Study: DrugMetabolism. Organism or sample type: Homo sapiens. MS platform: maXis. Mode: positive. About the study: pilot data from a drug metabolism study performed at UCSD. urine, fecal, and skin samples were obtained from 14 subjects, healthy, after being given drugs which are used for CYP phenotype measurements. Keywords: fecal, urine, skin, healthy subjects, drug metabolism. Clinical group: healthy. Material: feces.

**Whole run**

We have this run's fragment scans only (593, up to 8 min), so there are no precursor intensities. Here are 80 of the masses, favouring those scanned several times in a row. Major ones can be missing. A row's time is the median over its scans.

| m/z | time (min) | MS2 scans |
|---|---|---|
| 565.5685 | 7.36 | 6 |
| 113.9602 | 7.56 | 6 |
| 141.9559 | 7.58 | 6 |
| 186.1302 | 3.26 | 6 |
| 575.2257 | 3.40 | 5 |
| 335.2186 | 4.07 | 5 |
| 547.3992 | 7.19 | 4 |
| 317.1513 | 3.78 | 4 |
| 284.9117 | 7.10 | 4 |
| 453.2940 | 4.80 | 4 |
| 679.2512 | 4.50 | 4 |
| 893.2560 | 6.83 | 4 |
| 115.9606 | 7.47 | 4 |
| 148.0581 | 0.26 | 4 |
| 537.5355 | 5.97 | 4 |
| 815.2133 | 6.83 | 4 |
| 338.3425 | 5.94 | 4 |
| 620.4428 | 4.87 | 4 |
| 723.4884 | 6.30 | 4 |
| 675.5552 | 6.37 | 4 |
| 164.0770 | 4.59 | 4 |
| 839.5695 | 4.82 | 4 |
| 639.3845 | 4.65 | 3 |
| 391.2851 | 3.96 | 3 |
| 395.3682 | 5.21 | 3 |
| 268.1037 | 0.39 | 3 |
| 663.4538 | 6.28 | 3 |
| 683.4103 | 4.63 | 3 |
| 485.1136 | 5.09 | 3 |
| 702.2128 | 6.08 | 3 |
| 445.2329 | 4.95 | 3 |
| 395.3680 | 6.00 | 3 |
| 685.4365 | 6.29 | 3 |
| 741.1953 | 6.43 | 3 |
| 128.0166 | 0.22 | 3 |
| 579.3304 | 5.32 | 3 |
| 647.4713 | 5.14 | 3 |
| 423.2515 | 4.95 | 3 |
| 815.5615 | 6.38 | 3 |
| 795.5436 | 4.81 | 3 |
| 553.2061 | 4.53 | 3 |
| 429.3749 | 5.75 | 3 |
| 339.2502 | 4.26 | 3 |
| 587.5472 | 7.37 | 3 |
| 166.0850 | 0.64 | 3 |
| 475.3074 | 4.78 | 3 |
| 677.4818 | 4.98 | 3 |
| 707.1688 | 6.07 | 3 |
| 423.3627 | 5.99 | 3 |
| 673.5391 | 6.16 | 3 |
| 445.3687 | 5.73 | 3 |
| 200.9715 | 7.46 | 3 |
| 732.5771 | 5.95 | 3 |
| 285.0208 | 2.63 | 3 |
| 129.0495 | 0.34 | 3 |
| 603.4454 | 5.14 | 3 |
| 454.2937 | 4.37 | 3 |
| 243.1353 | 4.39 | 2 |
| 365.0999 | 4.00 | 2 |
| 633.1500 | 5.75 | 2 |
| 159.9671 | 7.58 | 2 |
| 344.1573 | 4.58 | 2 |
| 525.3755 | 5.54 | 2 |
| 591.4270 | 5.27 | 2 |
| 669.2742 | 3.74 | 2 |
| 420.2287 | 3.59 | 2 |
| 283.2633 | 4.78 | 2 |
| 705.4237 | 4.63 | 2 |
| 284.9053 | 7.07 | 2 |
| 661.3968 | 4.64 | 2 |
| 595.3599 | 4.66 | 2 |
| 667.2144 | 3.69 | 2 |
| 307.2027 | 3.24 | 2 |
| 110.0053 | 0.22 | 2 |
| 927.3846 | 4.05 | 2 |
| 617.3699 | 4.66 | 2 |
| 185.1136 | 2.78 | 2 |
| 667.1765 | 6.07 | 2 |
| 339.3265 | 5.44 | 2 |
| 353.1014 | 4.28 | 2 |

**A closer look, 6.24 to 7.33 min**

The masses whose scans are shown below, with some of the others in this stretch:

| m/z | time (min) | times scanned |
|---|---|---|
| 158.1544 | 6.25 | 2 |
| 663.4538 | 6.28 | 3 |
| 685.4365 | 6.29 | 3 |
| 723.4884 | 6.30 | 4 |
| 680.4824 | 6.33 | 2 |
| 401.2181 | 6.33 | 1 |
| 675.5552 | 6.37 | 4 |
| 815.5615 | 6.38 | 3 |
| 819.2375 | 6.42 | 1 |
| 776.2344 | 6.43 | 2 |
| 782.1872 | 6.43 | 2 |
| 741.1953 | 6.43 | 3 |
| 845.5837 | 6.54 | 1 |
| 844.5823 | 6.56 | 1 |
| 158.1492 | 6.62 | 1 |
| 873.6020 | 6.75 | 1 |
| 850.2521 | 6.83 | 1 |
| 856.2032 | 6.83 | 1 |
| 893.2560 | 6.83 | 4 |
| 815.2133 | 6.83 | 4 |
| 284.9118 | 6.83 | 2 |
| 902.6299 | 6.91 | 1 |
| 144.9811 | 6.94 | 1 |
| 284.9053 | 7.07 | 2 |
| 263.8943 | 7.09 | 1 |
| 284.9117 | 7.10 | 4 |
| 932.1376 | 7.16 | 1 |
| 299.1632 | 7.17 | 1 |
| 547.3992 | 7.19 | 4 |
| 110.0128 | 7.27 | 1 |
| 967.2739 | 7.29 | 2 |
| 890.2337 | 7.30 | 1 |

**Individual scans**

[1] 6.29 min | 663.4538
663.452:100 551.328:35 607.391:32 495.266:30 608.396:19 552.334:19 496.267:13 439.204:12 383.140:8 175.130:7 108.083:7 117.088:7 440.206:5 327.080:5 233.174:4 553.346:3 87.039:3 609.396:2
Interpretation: Formula C42H63O4P, ion [M+H]+. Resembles Tris(2,4-di-tert-butylphenyl)phosphate (CC(C)(C)c1ccc(OP(=O)(Oc2ccc(C(C)(C)C)cc2C(C)(C)C)Oc2ccc(C(C)(C)C)cc2C(C)(C)C)c(C(C)(C)C)c1) but not peak for peak; possibly an isomer. Class: Organic acids and derivatives > Organic phosphoric acids and derivatives.
Fragment ions:
- 663.452 = C42H64O4P+ precursor
- 607.391 = C38H56O4P+ (loss of C4H8)
- 551.328 = C34H48O4P+
- 495.266 = C30H40O4P+
- 439.204 = C26H32O4P+
- 383.140 = C22H24O4P+

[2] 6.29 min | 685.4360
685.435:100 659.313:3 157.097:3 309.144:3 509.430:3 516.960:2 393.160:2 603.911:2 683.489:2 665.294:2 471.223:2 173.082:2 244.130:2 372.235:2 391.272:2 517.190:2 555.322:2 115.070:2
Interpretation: Elutes with scan 1, and the two masses fit one molecule, C42H63O4P, as [M+H]+ there and [M+Na]+ here. That would make the ion C42H63NaO4P+.

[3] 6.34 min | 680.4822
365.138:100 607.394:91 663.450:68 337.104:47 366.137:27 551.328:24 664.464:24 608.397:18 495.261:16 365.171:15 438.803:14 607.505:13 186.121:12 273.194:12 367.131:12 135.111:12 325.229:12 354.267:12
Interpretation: Appears at about the same time as scan 1, and together they fit one molecule, C42H63O4P, as [M+H]+ there and [M+NH4]+ here. That would make the ion C42H67NO4P+.

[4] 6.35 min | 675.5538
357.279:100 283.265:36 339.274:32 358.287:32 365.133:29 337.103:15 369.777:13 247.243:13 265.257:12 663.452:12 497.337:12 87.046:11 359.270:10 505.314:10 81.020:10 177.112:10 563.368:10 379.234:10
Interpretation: Best ion formula, uncertain: C42H75O6+.

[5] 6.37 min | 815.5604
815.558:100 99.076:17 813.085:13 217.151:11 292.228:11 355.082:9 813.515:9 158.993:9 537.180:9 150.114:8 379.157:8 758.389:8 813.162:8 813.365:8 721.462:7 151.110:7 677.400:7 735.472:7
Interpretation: Best ion formula, uncertain: C46H81NaO8P+. This ion alone may not settle the call.

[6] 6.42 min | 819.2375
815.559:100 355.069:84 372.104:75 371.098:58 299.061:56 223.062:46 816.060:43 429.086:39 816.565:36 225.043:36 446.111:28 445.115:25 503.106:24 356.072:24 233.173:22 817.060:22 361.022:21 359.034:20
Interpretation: Likely siloxane background ion. A better scan would help confirm this. (p = 0.93)

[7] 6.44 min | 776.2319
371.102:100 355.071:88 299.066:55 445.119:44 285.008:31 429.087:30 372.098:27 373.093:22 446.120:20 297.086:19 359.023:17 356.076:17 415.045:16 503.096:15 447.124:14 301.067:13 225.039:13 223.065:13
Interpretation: Likely siloxane background ion. A better scan would help confirm this. (p = 0.93)

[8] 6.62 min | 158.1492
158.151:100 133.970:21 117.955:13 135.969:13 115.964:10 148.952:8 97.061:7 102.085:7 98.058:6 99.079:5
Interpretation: Likely inorganic or metal-containing ion. A better scan would help confirm this. (p = 0.76)

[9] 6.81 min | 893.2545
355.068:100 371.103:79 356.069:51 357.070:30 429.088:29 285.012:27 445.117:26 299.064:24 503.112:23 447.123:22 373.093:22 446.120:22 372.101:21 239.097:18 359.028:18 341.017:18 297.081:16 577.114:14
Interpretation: Likely siloxane background ion. A better scan would help confirm this. (p = 0.93)

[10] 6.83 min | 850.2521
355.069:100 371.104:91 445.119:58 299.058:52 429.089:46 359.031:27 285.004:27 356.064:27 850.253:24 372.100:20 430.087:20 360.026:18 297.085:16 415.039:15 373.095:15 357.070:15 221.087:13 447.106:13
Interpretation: Likely siloxane background ion. A better scan would help confirm this. (p = 0.93)

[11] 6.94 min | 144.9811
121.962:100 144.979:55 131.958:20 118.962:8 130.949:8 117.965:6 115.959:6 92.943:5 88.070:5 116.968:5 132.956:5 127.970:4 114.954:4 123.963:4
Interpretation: Likely inorganic or metal-containing ion. (p = 0.80)

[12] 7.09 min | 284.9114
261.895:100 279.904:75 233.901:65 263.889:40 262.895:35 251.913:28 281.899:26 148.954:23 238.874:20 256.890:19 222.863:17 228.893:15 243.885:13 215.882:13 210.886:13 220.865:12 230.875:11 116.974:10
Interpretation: Likely inorganic or metal-containing ion. (p = 0.80)

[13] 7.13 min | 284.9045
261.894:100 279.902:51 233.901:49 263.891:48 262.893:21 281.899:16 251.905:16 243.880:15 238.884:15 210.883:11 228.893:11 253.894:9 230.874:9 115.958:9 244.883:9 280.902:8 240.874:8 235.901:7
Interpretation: Likely inorganic or metal-containing ion. (p = 0.80)

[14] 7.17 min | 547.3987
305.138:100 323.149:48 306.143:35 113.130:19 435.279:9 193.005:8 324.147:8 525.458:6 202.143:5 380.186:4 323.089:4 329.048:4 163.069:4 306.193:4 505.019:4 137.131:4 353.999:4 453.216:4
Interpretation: Likely formula C33H54O6 ([M+H]+, ion C33H55O6+). (p = 0.89). Likely class: Benzene and substituted derivatives.
Fragment ions:
- 323.149 = C17H23O6+
- 305.138 = C17H21O5+
- 113.130 = C8H17+
Chance of each structure for C33H54O6 [M+H]+:
- Tris(2-ethylhexyl)trimellitate, CCCCC(CC)COC(=O)c1ccc(C(=O)OCC(CC)CCCC)c(C(=O)OCC(CC)CCCC)c1 34%
- trioctyl benzene-1,2,4-tricarboxylate, CCCCCCCCOC(=O)c1ccc(C(=O)OCCCCCCCC)c(C(=O)OCCCCCCCC)c1 17%
- tris(2-methylheptyl) benzene-1,2,4-tricarboxylate, CCCCCC(C)COC(=O)c1ccc(C(=O)OCC(C)CCCCC)c(C(=O)OCC(C)CCCCC)c1 10%
- trioctan-2-yl benzene-1,2,4-tricarboxylate, CCCCCCC(C)OC(=O)c1ccc(C(=O)OC(C)CCCCCC)c(C(=O)OC(C)CCCCCC)c1 3%
- none of these 36%

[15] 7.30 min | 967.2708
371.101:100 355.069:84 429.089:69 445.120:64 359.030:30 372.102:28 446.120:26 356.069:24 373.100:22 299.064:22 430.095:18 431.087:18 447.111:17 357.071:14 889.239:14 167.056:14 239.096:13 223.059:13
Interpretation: Likely siloxane background ion. (p = 0.95)

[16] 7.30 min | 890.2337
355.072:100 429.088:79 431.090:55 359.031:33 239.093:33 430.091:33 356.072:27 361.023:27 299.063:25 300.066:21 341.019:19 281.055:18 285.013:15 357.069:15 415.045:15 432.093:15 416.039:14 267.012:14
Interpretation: Likely siloxane background ion. (p = 0.95)

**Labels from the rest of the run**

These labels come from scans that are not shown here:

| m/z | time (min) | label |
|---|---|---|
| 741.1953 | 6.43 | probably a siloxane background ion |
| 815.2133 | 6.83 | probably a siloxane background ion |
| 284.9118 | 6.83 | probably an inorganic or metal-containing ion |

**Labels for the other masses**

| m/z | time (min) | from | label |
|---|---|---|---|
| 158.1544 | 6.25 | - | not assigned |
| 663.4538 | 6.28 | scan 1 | tentatively Tris(2,4-di-tert-butylphenyl)phosphate or an isomer, C42H63O4P [M+H]+, usually a lab contaminant |
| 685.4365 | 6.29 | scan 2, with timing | probably [M+Na]+ of the molecule that gives 663.4538 (tentatively Tris(2,4-di-tert-butylphenyl)phosphate or an isomer), usually a lab contaminant |
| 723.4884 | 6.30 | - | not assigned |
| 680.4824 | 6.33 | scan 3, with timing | probably [M+NH4]+ of the molecule that gives 663.4538 (tentatively Tris(2,4-di-tert-butylphenyl)phosphate or an isomer), usually a lab contaminant |
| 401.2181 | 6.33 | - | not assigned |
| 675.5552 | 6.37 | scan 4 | tentatively C42H75O6+ |
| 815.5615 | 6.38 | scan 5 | tentatively C46H81NaO8P+ |
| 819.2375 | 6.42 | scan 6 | probably a siloxane background ion |
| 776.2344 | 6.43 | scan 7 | probably a siloxane background ion |
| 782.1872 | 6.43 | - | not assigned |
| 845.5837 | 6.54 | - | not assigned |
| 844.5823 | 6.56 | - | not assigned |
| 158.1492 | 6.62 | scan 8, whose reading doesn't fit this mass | not assigned |
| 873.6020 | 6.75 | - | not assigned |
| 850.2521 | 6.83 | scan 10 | probably a siloxane background ion |
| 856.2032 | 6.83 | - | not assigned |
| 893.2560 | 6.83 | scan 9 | probably a siloxane background ion |
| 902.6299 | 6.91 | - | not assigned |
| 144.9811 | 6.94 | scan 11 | probably an inorganic or metal-containing ion |
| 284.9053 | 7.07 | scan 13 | probably an inorganic or metal-containing ion |
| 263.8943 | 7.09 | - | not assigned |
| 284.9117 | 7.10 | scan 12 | probably an inorganic or metal-containing ion |
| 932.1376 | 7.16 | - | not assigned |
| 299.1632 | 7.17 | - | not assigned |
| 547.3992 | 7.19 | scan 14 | probably C33H54O6 [M+H]+ |
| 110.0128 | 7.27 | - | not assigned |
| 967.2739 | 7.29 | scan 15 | probably a siloxane background ion |
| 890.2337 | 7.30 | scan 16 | probably a siloxane background ion |

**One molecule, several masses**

- At 6.28 min, 3 masses probably come from one molecule, tentatively Tris(2,4-di-tert-butylphenyl)phosphate or an isomer (C42H63O4P), usually a lab contaminant: 663.4538 [M+H]+, 685.4365 [M+Na]+ and 680.4824 [M+NH4]+.